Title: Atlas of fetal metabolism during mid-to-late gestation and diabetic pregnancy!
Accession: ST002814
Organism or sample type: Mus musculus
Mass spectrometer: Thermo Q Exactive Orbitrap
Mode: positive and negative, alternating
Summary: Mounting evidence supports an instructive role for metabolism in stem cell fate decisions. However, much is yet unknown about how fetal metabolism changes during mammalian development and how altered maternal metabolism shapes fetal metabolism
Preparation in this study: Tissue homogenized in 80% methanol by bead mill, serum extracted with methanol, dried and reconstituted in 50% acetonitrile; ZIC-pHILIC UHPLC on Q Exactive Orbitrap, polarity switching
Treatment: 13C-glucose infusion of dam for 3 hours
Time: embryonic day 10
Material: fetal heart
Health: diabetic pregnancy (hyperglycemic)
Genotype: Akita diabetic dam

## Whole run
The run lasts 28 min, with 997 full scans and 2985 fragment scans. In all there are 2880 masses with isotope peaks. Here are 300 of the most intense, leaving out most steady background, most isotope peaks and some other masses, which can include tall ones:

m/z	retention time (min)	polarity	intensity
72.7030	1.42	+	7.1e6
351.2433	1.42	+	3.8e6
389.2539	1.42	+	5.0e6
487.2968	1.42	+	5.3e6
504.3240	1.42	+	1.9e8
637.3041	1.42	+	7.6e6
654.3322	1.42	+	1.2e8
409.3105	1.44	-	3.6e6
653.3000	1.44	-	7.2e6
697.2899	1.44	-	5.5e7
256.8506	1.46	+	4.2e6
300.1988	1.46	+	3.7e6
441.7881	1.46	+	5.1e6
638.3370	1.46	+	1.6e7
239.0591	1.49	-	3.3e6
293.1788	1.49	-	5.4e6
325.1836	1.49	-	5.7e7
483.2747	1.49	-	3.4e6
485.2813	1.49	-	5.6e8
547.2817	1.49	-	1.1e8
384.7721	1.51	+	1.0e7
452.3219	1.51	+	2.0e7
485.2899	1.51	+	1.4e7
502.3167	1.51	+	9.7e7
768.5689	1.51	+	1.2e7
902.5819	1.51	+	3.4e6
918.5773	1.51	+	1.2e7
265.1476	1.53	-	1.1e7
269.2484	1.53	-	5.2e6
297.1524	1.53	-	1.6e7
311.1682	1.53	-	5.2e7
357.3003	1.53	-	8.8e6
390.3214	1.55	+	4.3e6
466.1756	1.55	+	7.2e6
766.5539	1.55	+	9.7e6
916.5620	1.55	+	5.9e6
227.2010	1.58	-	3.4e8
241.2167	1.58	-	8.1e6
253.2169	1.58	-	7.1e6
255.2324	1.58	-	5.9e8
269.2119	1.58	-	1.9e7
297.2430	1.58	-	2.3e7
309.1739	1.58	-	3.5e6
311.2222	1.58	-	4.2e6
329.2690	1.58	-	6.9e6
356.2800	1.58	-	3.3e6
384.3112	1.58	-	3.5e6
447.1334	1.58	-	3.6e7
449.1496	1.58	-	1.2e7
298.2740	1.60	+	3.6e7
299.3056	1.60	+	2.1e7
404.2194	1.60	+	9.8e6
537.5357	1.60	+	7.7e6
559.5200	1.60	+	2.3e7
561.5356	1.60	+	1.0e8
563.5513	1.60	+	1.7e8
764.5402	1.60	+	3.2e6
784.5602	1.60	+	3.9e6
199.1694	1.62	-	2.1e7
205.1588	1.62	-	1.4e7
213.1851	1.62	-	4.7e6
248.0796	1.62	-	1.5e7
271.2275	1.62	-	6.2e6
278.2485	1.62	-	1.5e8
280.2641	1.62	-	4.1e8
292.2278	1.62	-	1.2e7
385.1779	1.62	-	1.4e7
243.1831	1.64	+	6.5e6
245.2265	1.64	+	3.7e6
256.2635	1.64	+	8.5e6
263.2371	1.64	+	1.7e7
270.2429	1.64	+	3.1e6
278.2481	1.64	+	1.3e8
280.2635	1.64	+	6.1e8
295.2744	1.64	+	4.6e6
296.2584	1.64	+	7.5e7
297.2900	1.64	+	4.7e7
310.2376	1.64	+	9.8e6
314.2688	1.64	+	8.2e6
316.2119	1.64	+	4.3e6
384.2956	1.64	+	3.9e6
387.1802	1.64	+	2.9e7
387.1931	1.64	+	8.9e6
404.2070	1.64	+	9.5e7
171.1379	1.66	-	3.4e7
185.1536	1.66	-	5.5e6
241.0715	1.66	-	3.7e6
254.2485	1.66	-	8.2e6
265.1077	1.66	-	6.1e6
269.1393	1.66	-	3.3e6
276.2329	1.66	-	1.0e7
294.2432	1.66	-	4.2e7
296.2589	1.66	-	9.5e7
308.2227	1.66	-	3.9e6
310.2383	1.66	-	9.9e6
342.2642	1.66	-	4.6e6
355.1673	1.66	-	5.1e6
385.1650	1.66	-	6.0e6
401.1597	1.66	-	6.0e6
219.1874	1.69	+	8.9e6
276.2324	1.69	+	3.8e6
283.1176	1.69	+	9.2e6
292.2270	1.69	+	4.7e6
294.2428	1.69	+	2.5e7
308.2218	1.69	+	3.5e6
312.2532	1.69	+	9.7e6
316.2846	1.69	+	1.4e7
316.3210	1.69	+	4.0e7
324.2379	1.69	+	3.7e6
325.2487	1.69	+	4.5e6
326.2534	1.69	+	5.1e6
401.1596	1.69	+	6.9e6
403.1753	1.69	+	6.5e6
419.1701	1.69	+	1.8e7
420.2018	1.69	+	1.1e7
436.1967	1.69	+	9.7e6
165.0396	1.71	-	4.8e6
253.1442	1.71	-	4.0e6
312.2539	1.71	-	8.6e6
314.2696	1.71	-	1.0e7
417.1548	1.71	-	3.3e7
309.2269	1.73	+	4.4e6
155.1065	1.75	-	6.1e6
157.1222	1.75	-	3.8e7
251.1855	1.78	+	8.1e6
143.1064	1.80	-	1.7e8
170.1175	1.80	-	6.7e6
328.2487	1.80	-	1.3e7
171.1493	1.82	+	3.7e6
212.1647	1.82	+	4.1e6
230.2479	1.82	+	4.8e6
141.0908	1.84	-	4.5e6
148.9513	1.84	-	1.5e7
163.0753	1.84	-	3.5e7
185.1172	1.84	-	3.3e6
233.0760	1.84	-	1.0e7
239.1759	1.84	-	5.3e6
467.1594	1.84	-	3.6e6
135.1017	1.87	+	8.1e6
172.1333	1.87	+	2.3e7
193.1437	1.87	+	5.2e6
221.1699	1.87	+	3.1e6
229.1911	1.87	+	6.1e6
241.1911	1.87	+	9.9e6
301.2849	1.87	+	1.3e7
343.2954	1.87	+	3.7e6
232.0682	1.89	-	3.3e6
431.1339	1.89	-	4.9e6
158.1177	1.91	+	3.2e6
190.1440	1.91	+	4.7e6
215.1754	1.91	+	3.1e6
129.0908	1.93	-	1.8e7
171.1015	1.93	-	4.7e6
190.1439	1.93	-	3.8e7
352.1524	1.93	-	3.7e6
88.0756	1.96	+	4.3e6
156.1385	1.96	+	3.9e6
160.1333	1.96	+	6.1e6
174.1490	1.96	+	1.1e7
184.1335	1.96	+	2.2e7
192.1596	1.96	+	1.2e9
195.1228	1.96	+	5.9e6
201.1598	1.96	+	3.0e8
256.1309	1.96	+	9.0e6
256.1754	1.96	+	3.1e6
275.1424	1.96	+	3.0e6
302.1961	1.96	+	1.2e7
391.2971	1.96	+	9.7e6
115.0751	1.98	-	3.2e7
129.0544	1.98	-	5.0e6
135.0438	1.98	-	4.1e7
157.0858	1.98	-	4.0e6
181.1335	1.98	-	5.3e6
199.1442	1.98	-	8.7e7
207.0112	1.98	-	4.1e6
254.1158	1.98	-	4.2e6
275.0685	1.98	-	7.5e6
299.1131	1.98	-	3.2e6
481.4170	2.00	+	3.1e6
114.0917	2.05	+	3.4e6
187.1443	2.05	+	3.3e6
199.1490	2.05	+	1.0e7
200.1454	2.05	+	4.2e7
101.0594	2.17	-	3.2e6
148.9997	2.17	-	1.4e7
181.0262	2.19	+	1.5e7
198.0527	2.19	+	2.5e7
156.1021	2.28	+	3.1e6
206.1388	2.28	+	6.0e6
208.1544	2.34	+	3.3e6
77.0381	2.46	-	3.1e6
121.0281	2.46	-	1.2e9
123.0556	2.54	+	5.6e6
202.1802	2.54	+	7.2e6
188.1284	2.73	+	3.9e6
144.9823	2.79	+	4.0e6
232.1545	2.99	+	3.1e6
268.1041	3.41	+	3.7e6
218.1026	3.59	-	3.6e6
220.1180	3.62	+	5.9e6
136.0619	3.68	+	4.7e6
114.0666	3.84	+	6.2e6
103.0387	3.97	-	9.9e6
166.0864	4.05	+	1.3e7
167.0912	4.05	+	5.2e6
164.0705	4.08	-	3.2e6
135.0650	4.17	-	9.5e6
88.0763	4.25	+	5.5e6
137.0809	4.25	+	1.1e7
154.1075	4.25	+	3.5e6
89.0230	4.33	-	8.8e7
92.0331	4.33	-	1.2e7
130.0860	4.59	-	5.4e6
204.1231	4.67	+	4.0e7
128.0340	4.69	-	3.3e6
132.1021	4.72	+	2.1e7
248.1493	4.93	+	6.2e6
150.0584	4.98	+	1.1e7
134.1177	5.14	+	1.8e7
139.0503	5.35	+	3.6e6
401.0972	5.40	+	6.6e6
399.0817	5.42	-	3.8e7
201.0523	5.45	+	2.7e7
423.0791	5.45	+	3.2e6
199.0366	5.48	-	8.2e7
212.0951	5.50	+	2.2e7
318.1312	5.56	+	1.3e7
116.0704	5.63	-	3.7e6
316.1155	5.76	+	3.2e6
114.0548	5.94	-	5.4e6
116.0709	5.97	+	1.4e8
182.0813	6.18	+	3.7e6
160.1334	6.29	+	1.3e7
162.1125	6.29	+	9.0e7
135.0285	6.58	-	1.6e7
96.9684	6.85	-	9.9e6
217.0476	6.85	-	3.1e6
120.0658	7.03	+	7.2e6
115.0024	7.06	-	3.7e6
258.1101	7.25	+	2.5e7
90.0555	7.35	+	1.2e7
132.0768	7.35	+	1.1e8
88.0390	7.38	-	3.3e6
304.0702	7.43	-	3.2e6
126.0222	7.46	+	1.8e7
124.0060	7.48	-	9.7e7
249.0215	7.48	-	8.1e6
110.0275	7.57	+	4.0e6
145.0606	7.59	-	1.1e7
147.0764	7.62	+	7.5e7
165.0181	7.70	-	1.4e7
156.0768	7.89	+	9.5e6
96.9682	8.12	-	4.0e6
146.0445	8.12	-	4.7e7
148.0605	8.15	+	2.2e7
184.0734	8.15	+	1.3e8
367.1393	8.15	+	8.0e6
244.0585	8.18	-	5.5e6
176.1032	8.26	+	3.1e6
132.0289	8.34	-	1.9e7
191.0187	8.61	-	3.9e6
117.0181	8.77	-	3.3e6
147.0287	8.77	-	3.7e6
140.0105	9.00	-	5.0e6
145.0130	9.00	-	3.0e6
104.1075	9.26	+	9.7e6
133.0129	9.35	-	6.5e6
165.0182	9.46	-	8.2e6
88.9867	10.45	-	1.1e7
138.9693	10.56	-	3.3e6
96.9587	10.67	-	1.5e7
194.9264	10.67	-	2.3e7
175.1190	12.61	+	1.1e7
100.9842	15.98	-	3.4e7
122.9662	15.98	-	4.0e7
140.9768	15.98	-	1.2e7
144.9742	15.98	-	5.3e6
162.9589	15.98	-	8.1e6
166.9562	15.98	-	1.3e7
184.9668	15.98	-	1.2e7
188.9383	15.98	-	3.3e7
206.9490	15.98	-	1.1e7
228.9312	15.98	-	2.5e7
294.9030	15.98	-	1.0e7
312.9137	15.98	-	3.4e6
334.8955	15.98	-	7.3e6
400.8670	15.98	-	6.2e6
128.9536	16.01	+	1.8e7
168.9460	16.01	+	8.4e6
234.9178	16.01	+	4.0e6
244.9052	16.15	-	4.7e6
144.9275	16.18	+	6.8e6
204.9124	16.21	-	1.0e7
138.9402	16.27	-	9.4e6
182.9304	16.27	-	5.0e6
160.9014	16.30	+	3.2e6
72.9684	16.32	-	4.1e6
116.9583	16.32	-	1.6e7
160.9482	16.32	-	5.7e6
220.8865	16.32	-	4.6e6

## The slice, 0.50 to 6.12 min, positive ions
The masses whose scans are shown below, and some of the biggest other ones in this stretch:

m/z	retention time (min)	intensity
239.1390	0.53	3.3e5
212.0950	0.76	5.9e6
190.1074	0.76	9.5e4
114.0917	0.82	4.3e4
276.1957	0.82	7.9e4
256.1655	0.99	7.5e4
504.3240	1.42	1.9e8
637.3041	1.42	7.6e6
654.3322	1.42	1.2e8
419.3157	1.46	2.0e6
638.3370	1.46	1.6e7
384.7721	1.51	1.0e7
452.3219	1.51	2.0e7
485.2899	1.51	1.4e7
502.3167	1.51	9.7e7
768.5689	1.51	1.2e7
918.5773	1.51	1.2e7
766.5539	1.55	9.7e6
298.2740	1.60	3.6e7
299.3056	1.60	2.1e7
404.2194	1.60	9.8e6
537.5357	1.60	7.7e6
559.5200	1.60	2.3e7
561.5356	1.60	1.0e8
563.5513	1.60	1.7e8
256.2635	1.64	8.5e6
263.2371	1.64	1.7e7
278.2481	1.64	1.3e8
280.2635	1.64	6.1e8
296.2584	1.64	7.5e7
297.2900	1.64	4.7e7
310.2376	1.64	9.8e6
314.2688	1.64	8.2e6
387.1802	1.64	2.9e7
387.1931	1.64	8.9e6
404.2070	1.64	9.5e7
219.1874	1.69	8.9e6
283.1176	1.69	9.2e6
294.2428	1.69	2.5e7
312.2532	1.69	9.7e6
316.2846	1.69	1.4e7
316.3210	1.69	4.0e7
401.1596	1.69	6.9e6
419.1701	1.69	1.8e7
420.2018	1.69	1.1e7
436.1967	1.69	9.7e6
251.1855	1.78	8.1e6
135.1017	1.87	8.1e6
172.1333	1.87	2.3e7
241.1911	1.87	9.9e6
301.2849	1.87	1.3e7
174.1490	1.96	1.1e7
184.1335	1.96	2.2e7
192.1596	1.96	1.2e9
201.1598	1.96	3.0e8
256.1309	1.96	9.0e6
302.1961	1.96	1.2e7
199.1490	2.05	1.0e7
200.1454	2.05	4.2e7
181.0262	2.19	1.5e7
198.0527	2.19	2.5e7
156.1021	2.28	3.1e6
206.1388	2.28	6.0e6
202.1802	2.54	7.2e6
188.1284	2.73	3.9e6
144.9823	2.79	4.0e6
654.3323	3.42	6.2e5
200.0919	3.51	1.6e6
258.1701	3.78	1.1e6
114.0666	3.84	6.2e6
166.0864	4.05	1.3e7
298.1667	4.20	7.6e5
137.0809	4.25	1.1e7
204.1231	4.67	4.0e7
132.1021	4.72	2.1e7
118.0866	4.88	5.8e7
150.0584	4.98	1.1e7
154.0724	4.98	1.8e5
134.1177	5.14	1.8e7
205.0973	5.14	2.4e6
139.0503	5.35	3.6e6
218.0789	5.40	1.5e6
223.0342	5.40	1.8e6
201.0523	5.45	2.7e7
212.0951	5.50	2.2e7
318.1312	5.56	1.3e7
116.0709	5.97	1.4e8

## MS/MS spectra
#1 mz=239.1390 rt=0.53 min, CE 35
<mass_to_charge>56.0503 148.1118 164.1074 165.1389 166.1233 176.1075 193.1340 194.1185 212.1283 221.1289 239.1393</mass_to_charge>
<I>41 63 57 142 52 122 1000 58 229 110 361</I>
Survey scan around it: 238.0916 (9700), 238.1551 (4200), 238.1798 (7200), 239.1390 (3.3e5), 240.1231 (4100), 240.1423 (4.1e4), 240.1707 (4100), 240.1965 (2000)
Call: The ion is C12H19N2O3+.
Structure candidates for C12H18N2O3 [M+H]+, most likely first:
  0.04 O=C(O)C1C2CNCC(C2)C2CCCC(=O)N21
  0.04 2-amino-6-(2-formyl-5-methylpyrrol-1-yl)hexanoic acid, Cc1ccc(C=O)n1CCCCC(N)C(=O)O (in silico)
  0.03 O=C(O)C1CC2(CN1)CC1(CCCC1)NC2=O
  0.89 other
Peak assignments:
  239.1393 precursor
  221.1289 C12H17N2O2+ (H2O lost)
  212.1283 C11H18NO3+ (HCN lost)
  194.1185 C11H16NO2+ (CH3NO lost)
  193.1340 C11H17N2O+ (CH2O2 lost)
  176.1075 C11H14NO+ (CH5NO2 lost)
  166.1233 C10H16NO+ (C2H3NO2 lost)
  165.1389 C10H17N2+ (C2H2O3 lost)
  164.1074 C10H14NO+ (C2H5NO2 lost)
  148.1118 C10H14N+ (C2H5NO3 lost)
  56.0503 C3H6N+

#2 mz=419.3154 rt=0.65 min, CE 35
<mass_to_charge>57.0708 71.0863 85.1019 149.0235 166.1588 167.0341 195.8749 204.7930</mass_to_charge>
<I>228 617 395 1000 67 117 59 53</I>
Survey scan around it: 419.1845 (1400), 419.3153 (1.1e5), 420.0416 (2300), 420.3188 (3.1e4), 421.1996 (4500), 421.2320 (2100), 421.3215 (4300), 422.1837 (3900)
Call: The ion is C26H43O4+.
Peak assignments:
  167.0341 C8H7O4+
  149.0235 C8H5O3+
  85.1019 C6H13+
  71.0863 C5H11+
  57.0708 C4H9+

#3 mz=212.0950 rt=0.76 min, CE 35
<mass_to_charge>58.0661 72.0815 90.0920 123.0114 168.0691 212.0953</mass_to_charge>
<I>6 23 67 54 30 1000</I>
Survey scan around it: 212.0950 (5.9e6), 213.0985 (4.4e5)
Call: The ion is C7H18NO4S+.
Peak assignments:
  212.0953 precursor
  168.0691 C5H14NO3S+ (C2H4O lost)
  123.0114 C3H7O3S+ (C4H11NO lost)
  90.0920 C4H12NO+
  72.0815 C4H10N+
  58.0661 C3H8N+

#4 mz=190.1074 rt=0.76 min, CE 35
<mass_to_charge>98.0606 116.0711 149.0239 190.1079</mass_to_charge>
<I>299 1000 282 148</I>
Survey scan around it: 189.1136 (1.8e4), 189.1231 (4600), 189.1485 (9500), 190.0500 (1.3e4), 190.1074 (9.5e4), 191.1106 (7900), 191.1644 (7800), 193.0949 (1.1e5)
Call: The ion is C8H16NO4+.
Peak assignments:
  190.1079 precursor
  116.0711 C5H10NO2+ (C3H6O2 lost)
  98.0606 C5H8NO+ (C3H8O3 lost)

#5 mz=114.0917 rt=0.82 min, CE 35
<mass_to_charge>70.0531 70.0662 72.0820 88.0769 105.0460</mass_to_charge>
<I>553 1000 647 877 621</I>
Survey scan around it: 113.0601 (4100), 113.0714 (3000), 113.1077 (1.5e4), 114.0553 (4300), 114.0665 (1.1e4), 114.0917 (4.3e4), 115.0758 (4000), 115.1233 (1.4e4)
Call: The ion is C6H12NO+.
Structure candidates for C6H11NO [M+H]+, most likely first:
  0.26 2,4,5-trimethyl-2,5-dihydro-1,3-oxazole, CC1=NC(C)OC1C
  0.04 2-ethynoxy-N,N-dimethylethanamine, C#COCCN(C)C
  0.04 3-(ethylideneamino)butan-2-one, CC=NC(C)C(C)=O
  0.66 other
Peak assignments:
  88.0769 C4H10NO+ (C2H2 lost)
  70.0662 C4H8N+ (C2H4O lost)

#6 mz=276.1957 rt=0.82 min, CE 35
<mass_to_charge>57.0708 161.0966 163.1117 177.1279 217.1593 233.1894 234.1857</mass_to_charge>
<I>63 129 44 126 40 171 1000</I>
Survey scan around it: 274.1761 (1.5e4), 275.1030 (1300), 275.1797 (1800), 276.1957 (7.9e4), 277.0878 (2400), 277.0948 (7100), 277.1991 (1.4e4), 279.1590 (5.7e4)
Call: The ion is C17H26NO2+.
Peak assignments:
  234.1857 C15H24NO+ (C2H2O lost)
  217.1593 C15H21O+ (C2H5NO lost)
  177.1279 C12H17O+ (C5H9NO lost)
  163.1117 C11H15O+
  161.0966 C11H13O+
  57.0708 C4H9+

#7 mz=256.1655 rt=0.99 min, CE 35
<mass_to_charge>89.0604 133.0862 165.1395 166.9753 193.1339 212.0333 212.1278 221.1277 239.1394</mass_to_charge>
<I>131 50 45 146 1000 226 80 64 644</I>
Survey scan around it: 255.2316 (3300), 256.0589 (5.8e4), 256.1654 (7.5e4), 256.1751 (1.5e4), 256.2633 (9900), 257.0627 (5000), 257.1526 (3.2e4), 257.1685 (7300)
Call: C12H22N3O3+; most likely C12H18N2O3 as [M+NH4]+. No structure assigned.
Peak assignments:
  239.1394 C12H19N2O3+ (NH3 lost)
  212.1278 C11H18NO3+ (CH4N2 lost)
  193.1339 C11H17N2O+ (CH5NO2 lost)
  165.1395 C10H17N2+ (C2H5NO3 lost)

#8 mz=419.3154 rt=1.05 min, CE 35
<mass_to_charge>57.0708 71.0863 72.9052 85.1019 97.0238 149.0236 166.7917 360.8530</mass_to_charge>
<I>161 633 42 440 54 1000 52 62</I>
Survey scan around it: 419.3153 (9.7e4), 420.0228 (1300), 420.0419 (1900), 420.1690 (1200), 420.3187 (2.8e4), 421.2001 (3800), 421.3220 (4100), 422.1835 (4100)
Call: The ion is C26H43O4+.
Peak assignments:
  149.0236 C8H5O3+
  85.1019 C6H13+
  71.0863 C5H11+
  57.0708 C4H9+

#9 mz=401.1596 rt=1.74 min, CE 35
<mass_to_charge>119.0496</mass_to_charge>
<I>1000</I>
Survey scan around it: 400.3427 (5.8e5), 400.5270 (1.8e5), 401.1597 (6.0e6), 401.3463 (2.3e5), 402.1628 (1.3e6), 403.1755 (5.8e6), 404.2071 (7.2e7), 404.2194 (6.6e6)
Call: C22H25O7+; most likely C22H24O7 as [M+H]+. No structure assigned.
Peak assignments:
  119.0496 C8H7O+

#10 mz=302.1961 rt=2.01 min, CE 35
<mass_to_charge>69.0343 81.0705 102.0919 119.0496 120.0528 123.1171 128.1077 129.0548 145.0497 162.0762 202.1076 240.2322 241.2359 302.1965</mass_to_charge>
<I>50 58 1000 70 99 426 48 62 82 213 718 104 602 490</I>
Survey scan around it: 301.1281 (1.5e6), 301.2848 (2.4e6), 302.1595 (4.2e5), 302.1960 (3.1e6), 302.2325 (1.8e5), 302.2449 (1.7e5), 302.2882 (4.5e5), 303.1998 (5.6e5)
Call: C15H28NO5+; most likely C15H27NO5 as [M+H]+. No structure assigned.
Peak assignments:
  302.1965 precursor
  202.1076 C9H16NO4+
  162.0762 C6H12NO4+
  145.0497 C6H9O4+
  129.0548 C6H9O3+
  128.1077 C7H14NO+
  123.1171 C9H15+
  119.0496 C8H7O+
  102.0919 C5H12NO+
  81.0705 C6H9+
  69.0343 C4H5O+

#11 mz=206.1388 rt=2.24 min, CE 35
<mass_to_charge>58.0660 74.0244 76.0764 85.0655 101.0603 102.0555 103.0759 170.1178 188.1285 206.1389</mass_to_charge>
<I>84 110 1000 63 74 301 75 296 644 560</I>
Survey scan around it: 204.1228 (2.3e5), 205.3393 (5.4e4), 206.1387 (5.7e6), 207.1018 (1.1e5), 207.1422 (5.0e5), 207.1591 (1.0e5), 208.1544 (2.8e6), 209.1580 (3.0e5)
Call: Dexpanthenol, C9H19NO4, [M+H]+, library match (level 2). SMILES CC(C)(CO)C(O)C(=O)NCCCO.
Peak assignments:
  206.1389 precursor
  188.1285 C9H18NO3+ (H2O lost)
  170.1178 C9H16NO2+ (2 H2O lost)
  103.0759 C5H11O2+
  102.0555 C4H8NO2+
  85.0655 C5H9O+
  76.0764 C3H10NO+
  74.0244 C2H4NO2+
  58.0660 C3H8N+

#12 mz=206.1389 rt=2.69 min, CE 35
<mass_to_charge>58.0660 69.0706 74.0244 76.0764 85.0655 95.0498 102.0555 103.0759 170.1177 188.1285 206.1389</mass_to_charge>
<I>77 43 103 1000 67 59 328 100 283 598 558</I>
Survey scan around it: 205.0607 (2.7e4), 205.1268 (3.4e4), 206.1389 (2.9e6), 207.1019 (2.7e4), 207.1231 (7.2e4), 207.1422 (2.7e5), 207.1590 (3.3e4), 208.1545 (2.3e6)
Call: [M+H]+, C9H19NO4, CC(C)(CO)C(O)C(=O)NCCCO, Dexpanthenol [level 2].
Peak assignments:
  206.1389 precursor
  188.1285 C9H18NO3+ (H2O lost)
  170.1177 C9H16NO2+ (2 H2O lost)
  103.0759 C5H11O2+
  102.0555 C4H8NO2+
  95.0498 C6H7O+
  85.0655 C5H9O+
  76.0764 C3H10NO+
  74.0244 C2H4NO2+
  69.0706 C5H9+
  58.0660 C3H8N+

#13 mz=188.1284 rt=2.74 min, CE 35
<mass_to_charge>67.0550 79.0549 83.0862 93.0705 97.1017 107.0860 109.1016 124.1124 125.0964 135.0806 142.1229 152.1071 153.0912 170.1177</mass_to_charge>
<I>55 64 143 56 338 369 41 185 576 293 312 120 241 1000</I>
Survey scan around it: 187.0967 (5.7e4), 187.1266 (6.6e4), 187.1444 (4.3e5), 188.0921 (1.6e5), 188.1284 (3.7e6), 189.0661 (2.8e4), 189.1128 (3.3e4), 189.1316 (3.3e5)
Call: The ion is C9H18NO3+.
Peak assignments:
  170.1177 C9H16NO2+ (H2O lost)
  153.0912 C9H13O2+ (H2O + NH3 lost)
  152.1071 C9H14NO+ (2 H2O lost)
  142.1229 C8H16NO+ (CH2O2 lost)
  135.0806 C9H11O+ (2 H2O + NH3 lost)
  125.0964 C8H13O+ (CH5NO2 lost)
  124.1124 C8H14N+ (CH2O2 + H2O lost)
  109.1016 C8H13+ (CH5NO3 lost)
  107.0860 C8H11+
  97.1017 C7H13+ (C2H5NO3 lost)
  93.0705 C7H9+
  83.0862 C6H11+
  79.0549 C6H7+
  67.0550 C5H7+

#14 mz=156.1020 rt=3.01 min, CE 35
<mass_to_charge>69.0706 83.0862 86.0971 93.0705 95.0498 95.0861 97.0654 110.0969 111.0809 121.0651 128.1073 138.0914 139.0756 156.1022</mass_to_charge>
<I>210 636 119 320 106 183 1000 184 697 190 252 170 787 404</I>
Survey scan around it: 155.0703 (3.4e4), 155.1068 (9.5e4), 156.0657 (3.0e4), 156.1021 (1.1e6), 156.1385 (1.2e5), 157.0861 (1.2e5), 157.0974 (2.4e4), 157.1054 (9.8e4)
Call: The ion is C8H14NO2+.
Peak assignments:
  156.1022 precursor
  139.0756 C8H11O2+ (NH3 lost)
  138.0914 C8H12NO+ (H2O lost)
  128.1073 C7H14NO+ (CO lost)
  121.0651 C8H9O+ (H2O + NH3 lost)
  111.0809 C7H11O+ (CH3NO lost)
  110.0969 C7H12N+ (CH2O2 lost)
  97.0654 C6H9O+ (C2H5NO lost)
  95.0861 C7H11+ (CH3NO2 lost)
  95.0498 C6H7O+ (C2H7NO lost)
  93.0705 C7H9+ (CH5NO2 lost)
  86.0971 C5H12N+ (C3H2O2 lost)
  83.0862 C6H11+ (C2H3NO2 lost)
  69.0706 C5H9+ (C3H5NO2 lost)

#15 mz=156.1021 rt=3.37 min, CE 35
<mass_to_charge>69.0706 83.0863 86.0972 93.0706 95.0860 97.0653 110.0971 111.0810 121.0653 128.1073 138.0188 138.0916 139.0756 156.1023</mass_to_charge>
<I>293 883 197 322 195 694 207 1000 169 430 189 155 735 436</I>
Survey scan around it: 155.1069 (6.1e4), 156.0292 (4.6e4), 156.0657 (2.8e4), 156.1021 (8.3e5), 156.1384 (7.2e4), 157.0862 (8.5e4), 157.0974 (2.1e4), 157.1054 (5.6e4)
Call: The ion is C8H14NO2+.
Peak assignments:
  156.1023 precursor
  139.0756 C8H11O2+ (NH3 lost)
  138.0916 C8H12NO+ (H2O lost)
  128.1073 C7H14NO+ (CO lost)
  121.0653 C8H9O+ (H2O + NH3 lost)
  111.0810 C7H11O+ (CH3NO lost)
  110.0971 C7H12N+ (CH2O2 lost)
  97.0653 C6H9O+ (C2H5NO lost)
  95.0860 C7H11+ (CH3NO2 lost)
  93.0706 C7H9+ (CH5NO2 lost)
  86.0972 C5H12N+ (C3H2O2 lost)
  83.0863 C6H11+ (C2H3NO2 lost)
  69.0706 C5H9+ (C3H5NO2 lost)

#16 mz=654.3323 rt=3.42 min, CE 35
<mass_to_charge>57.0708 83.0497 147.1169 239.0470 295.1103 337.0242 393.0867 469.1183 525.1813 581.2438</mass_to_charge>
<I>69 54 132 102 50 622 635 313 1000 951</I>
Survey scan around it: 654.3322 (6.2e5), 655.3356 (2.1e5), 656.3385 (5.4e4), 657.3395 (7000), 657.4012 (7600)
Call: [M+NH4]+ of C33H50O8P2, probably CC(C)(C)c1ccc(OP2(=O)OCC3(CO2)COP(=O)(Oc2ccc(C(C)(C)C)cc2C(C)(C)C)OC3)c(C(C)(C)C)c1.
Structure candidates for C33H50O8P2 [M+NH4]+, most likely first:
  0.72 CC(C)(C)c1ccc(OP2(=O)OCC3(CO2)COP(=O)(Oc2ccc(C(C)(C)C)cc2C(C)(C)C)OC3)c(C(C)(C)C)c1
  0.28 other
Peak assignments:
  581.2438 C29H43O8P2+ (C4H11N lost)
  525.1813 C25H35O8P2+
  469.1183 C21H27O8P2+
  393.0867 C15H23O8P2+
  337.0242 C11H15O8P2+
  295.1103 C15H20O4P+
  239.0470 C11H12O4P+
  147.1169 C11H15+
  83.0497 C5H7O+
  57.0708 C4H9+

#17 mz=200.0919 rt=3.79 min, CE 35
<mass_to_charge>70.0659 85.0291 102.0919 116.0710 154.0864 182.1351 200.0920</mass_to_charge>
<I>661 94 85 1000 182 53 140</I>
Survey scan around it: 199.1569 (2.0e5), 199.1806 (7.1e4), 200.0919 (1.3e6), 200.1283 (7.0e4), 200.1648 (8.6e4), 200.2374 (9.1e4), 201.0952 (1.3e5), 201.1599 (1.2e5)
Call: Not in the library, but it fragments like N-acetylproline (CC(=O)N1CCCC1C(=O)O) offset by +42.0106 = +C2H2O. Ion C9H14NO4+, neutral C9H13NO4. The link is tentative.
Peak assignments:
  200.0920 precursor
  154.0864 C8H12NO2+ (CH2O2 lost)
  116.0710 C5H10NO2+ (C4H4O2 lost)
  102.0919 C5H12NO+ (C4H2O3 lost)
  70.0659 C4H8N+

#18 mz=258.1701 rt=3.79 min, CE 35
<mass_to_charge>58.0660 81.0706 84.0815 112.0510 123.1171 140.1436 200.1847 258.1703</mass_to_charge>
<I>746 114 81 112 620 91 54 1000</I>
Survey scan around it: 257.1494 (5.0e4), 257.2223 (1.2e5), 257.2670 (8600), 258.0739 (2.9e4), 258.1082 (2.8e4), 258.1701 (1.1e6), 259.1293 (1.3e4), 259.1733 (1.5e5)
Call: The ion is C13H24NO4+.
Peak assignments:
  258.1703 precursor
  140.1436 C9H18N+
  123.1171 C9H15+
  84.0815 C5H10N+
  81.0706 C6H9+
  58.0660 C3H8N+

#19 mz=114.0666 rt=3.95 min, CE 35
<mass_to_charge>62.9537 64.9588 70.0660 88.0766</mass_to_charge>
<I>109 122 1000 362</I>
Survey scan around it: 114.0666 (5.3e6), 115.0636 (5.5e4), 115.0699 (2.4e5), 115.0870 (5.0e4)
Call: Best ion formula, uncertain: C4H8N3O+.

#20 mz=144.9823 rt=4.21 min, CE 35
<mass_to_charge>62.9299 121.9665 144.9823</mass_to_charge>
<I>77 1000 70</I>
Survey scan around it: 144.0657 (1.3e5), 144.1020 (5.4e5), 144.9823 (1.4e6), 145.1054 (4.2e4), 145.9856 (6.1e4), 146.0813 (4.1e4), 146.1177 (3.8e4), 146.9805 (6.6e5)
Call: Reads as inorganic or metal-containing ion.

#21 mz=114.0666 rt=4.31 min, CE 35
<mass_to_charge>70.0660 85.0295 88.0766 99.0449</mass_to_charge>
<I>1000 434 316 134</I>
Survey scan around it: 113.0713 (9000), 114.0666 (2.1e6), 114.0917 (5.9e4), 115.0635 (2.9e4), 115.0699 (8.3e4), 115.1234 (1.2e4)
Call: Best ion formula, uncertain: C4H8N3O+.

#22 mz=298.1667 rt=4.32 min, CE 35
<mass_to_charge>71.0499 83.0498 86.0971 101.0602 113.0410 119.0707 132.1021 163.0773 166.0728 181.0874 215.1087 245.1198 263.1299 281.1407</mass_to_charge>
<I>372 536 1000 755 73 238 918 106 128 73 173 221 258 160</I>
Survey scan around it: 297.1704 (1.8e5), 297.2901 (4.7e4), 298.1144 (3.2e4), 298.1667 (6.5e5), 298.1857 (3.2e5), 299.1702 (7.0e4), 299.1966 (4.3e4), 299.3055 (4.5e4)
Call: Neutral losses: NH3 to 281.1407, H2O + NH3 to 263.1299. Low-mass fragments fit 119.0707 C5H11O3+, 101.0602 C5H9O2+, 86.0971 C5H12N+, 83.0498 C5H7O+, 71.0499 C4H7O+. Possible markers: 86.0971 (leucine or isoleucine immonium). Candidate ion formulas, none certain: C12H28NO5S+ 0.11. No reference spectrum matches.

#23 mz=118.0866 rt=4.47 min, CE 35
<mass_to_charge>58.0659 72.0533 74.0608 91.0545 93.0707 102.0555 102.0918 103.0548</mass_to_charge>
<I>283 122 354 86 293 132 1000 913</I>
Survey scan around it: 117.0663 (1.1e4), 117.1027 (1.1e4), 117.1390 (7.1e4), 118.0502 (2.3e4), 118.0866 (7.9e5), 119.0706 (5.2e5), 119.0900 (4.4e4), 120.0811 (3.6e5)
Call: The ion is C5H12NO2+.

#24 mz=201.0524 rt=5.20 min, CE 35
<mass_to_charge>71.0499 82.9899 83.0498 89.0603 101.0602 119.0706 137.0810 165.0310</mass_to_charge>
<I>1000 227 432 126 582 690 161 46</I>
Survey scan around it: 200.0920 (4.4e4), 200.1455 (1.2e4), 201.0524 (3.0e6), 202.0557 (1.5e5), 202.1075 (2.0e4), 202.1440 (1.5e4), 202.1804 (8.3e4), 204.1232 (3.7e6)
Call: [M+H]+ of C5H13O6P, probably OCC(CO)(CO)COP(O)O.
Structure candidates for C5H13O6P [M+H]+, most likely first:
  0.72 OCC(CO)(CO)COP(O)O
  0.28 other
Peak assignments:
  165.0310 C5H10O4P+ (2 H2O lost)
  119.0706 C5H11O3+ (H3O3P lost)
  101.0602 C5H9O2+
  89.0603 C4H9O2+
  83.0498 C5H7O+
  82.9899 H4O3P+
  71.0499 C4H7O+

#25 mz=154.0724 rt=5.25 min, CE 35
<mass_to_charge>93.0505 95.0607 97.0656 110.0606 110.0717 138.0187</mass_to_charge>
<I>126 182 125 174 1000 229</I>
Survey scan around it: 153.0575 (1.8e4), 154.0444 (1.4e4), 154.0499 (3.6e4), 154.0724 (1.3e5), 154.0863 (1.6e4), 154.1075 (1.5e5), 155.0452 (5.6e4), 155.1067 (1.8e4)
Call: Best ion formula, uncertain: C5H8N5O+. The spectrum may be mixed.

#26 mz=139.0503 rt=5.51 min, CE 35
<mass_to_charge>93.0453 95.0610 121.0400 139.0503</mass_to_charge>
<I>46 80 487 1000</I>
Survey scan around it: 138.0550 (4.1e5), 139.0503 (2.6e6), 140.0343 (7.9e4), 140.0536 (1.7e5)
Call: [M+H]+ of C6H6N2O2; probably Urocanic acid, O=C(O)C=Cc1cnc[nH]1 or a near isomer. Likely class: Azoles.
Structure candidates for C6H6N2O2 [M+H]+, most likely first:
  0.46 Urocanic acid, O=C(O)C=Cc1cnc[nH]1
  0.54 other
Peak assignments:
  139.0503 precursor
  121.0400 C6H5N2O+ (H2O lost)
  95.0610 C5H7N2+ (CO2 lost)
  93.0453 C5H5N2+ (CH2O2 lost)

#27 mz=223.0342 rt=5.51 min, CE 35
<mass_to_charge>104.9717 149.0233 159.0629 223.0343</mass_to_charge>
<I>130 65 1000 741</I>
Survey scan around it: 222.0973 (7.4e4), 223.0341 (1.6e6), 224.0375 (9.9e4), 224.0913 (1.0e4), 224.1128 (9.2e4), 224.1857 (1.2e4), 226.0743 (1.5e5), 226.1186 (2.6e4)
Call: This mass peaks at the same time as that of scan 24, and together they fit one molecule, C5H13O6P, as [M+H]+ there and [M+Na]+ here. The ion is then C5H13NaO6P+.

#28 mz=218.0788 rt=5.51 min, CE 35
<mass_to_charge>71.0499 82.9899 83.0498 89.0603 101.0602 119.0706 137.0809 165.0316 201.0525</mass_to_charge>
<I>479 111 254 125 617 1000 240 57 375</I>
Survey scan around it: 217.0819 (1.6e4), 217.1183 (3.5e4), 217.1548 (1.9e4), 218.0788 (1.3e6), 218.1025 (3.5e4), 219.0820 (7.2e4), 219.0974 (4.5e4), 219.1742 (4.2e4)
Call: This mass peaks at the same time as that of scan 24, and together they fit one molecule, C5H13O6P, as [M+H]+ there and [M+NH4]+ here. [M+NH4]+ of C5H13O6P; best candidate, uncertain: OCC(CO)(CO)COP(O)O.
Structure candidates for C5H13O6P [M+NH4]+, most likely first:
  0.56 OCC(CO)(CO)COP(O)O
  0.44 other
Peak assignments:
  201.0525 C5H14O6P+ (NH3 lost)
  165.0316 C5H10O4P+ (2 H2O + NH3 lost)
  119.0706 C5H11O3+
  101.0602 C5H9O2+
  89.0603 C4H9O2+
  83.0498 C5H7O+
  82.9899 H4O3P+
  71.0499 C4H7O+

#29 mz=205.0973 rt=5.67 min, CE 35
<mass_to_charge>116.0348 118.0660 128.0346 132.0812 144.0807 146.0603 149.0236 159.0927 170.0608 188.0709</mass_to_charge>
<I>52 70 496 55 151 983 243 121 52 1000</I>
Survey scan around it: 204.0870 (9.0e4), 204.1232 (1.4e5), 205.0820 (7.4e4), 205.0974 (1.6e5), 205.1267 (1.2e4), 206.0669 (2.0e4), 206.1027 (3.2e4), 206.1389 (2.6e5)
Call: [M+H]+ of C11H12N2O2, probably Tryptophan, NC(Cc1c[nH]c2ccccc12)C(=O)O. Likely class: Indoles and derivatives.
Structure candidates for C11H12N2O2 [M+H]+, most likely first:
  0.81 Tryptophan, NC(Cc1c[nH]c2ccccc12)C(=O)O
  0.19 other
Peak assignments:
  188.0709 C11H10NO2+ (NH3 lost)
  170.0608 C11H8NO+ (H2O + NH3 lost)
  159.0927 C10H11N2+ tryptophan immonium
  146.0603 C9H8NO+ (C2H5NO lost)
  144.0807 C10H10N+ (CH3NO2 lost)
  132.0812 C9H10N+ (C2H3NO2 lost)
  118.0660 C8H8N+ (C3H5NO2 lost)

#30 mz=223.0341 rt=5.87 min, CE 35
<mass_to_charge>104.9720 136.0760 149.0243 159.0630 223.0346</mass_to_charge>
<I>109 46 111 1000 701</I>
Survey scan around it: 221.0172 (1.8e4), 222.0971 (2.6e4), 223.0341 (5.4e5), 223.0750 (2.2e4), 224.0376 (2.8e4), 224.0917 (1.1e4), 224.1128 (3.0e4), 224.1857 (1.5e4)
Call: This mass peaks at the same time as that of scan 24, and the two masses fit one molecule, C5H13O6P, as [M+H]+ there and [M+Na]+ here. The ion is then C5H13NaO6P+.

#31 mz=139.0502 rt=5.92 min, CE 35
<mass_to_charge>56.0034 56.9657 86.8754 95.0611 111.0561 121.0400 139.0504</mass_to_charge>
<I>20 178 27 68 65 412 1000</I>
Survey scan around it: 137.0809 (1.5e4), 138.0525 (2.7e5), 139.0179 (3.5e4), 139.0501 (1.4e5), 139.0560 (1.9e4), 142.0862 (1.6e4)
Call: [M+H]+ of C6H6N2O2, probably Urocanic acid, O=C(O)C=Cc1cnc[nH]1.
Structure candidates for C6H6N2O2 [M+H]+, most likely first:
  0.87 Urocanic acid, O=C(O)C=Cc1cnc[nH]1
  0.04 2-(1H-pyrimidin-6-ylidene)acetic acid, O=C(O)C=C1C=CN=CN1
  0.09 other
Peak assignments:
  139.0504 precursor
  121.0400 C6H5N2O+ (H2O lost)
  111.0561 C5H7N2O+ (CO lost)
  95.0611 C5H7N2+ (CO2 lost)

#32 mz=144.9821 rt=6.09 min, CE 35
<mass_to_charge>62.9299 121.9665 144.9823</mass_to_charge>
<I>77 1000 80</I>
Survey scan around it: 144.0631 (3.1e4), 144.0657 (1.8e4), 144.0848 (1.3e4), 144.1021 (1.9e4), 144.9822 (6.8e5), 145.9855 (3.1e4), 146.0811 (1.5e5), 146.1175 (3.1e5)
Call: Reads as inorganic or metal-containing ion.

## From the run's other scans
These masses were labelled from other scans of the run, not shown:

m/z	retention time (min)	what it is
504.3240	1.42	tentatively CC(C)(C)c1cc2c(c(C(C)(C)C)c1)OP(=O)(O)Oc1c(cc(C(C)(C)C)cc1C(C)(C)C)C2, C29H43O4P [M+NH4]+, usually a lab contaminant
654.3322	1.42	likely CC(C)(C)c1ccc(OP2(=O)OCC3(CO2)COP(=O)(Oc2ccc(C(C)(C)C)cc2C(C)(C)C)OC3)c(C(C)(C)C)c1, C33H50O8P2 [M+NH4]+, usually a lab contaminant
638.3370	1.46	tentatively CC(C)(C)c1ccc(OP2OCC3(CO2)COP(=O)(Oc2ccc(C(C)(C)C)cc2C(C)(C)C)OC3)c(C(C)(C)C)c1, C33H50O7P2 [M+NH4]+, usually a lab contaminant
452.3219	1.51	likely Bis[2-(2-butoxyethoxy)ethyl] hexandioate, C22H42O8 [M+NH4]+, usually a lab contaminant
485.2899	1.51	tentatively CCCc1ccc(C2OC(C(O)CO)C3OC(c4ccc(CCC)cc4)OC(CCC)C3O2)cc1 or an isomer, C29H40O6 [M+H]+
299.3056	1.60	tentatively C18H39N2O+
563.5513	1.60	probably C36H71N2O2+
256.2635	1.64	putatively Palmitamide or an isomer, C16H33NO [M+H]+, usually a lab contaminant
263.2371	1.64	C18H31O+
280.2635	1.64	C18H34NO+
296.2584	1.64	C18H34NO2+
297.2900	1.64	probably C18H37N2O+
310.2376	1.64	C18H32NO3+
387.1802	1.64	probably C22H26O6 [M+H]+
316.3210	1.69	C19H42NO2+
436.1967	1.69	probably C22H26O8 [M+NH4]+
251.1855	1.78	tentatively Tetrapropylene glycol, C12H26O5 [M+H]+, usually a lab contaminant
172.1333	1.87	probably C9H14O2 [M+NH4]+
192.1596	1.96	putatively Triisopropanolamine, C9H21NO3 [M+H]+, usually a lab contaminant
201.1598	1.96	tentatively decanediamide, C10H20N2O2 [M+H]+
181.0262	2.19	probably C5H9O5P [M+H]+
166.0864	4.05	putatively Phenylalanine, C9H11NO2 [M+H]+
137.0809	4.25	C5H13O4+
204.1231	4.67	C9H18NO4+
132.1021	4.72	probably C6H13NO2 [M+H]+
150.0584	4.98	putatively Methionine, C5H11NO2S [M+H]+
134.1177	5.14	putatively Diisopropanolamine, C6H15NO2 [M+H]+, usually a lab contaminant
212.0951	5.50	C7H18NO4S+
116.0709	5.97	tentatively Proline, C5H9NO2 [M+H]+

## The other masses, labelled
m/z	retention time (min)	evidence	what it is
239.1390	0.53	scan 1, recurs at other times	C12H19N2O3+ (perhaps background, or a peak's tail)
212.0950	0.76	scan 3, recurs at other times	C7H18NO4S+ (perhaps background, or a peak's tail)
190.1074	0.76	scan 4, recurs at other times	C8H16NO4+ (perhaps background, or a peak's tail)
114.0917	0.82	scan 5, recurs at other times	C6H12NO+ (perhaps background, or a peak's tail)
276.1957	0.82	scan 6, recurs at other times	C17H26NO2+ (perhaps background, or a peak's tail)
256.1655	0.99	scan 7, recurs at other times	probably C12H18N2O3 [M+NH4]+ (perhaps background, or a peak's tail)
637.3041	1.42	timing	probably [M+H]+ of the molecule that gives 654.3322 (C33H50O8P2), usually a lab contaminant
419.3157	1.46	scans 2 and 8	C26H43O4+
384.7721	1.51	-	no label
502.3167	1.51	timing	probably [M+NH4]+ of the molecule that gives 485.2899 (C29H40O6)
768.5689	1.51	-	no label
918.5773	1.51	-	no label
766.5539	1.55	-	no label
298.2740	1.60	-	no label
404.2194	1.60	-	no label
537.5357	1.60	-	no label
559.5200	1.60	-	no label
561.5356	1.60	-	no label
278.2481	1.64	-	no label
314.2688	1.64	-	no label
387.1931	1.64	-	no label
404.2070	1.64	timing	probably [M+NH4]+ of the molecule that gives 387.1802 (C22H26O6)
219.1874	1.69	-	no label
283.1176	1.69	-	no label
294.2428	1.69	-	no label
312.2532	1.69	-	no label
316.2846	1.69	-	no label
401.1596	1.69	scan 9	probably C22H24O7 [M+H]+
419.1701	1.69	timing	probably [M+H]+ of the molecule that gives 436.1967 (C22H26O8)
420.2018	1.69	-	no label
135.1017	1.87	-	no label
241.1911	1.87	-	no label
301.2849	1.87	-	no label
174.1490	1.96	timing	probably [M+H-H2O]+ of the molecule that gives 192.1596 (putatively Triisopropanolamine), usually a lab contaminant
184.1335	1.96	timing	probably [M+H-NH3]+ of the molecule that gives 201.1598 (tentatively decanediamide)
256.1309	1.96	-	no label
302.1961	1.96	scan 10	probably C15H27NO5 [M+H]+
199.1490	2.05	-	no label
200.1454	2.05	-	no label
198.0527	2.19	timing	probably [M+NH4]+ of the molecule that gives 181.0262 (C5H9O5P)
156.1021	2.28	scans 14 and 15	C8H14NO2+
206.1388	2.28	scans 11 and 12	putatively Dexpanthenol, C9H19NO4 [M+H]+
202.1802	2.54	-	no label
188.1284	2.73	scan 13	C9H18NO3+
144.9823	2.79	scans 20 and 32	probably an inorganic or metal-containing ion
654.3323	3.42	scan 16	likely CC(C)(C)c1ccc(OP2(=O)OCC3(CO2)COP(=O)(Oc2ccc(C(C)(C)C)cc2C(C)(C)C)OC3)c(C(C)(C)C)c1, C33H50O8P2 [M+NH4]+, usually a lab contaminant
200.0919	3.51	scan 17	C9H14NO4+
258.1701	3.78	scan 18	C13H24NO4+
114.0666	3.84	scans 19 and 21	tentatively C4H8N3O+
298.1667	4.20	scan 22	no label
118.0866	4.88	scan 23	probably C5H12NO2+
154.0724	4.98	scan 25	tentatively C5H8N5O+ (the spectrum may be mixed)
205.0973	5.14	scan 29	likely Tryptophan, C11H12N2O2 [M+H]+
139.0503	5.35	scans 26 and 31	likely Urocanic acid or an isomer, C6H6N2O2 [M+H]+
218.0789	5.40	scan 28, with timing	probably [M+NH4]+ of the molecule that gives 201.0523 (likely OCC(CO)(CO)COP(O)O), usually a lab contaminant
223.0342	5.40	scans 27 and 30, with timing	probably [M+Na]+ of the molecule that gives 201.0523 (likely OCC(CO)(CO)COP(O)O), usually a lab contaminant
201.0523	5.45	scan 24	likely OCC(CO)(CO)COP(O)O, C5H13O6P [M+H]+, usually a lab contaminant
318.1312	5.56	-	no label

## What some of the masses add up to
- At 1.42 min, 2 masses probably come from one molecule, likely CC(C)(C)c1ccc(OP2(=O)OCC3(CO2)COP(=O)(Oc2ccc(C(C)(C)C)cc2C(C)(C)C)OC3)c(C(C)(C)C)c1 (C33H50O8P2), usually a lab contaminant: 654.3322 [M+NH4]+ and 637.3041 [M+H]+.
- At 1.51 min, 2 masses probably come from one molecule, tentatively CCCc1ccc(C2OC(C(O)CO)C3OC(c4ccc(CCC)cc4)OC(CCC)C3O2)cc1 or an isomer (C29H40O6): 485.2899 [M+H]+ and 502.3167 [M+NH4]+.
- At 1.64 min, 2 masses probably come from one molecule, C22H26O6: 387.1802 [M+H]+ and 404.2070 [M+NH4]+.
- At 1.69 min, 2 masses probably come from one molecule, C22H26O8: 436.1967 [M+NH4]+ and 419.1701 [M+H]+.
- At 1.96 min, 2 masses probably come from one molecule, putatively Triisopropanolamine (C9H21NO3), usually a lab contaminant: 192.1596 [M+H]+ and 174.1490 [M+H-H2O]+.
- At 1.96 min, 2 masses probably come from one molecule, tentatively decanediamide (C10H20N2O2): 201.1598 [M+H]+ and 184.1335 [M+H-NH3]+.
- At 2.19 min, 2 masses probably come from one molecule, C5H9O5P: 181.0262 [M+H]+ and 198.0527 [M+NH4]+.
- At 5.45 min, 3 masses probably come from one molecule, likely OCC(CO)(CO)COP(O)O (C5H13O6P), usually a lab contaminant: 201.0523 [M+H]+, 223.0342 [M+Na]+ and 218.0789 [M+NH4]+.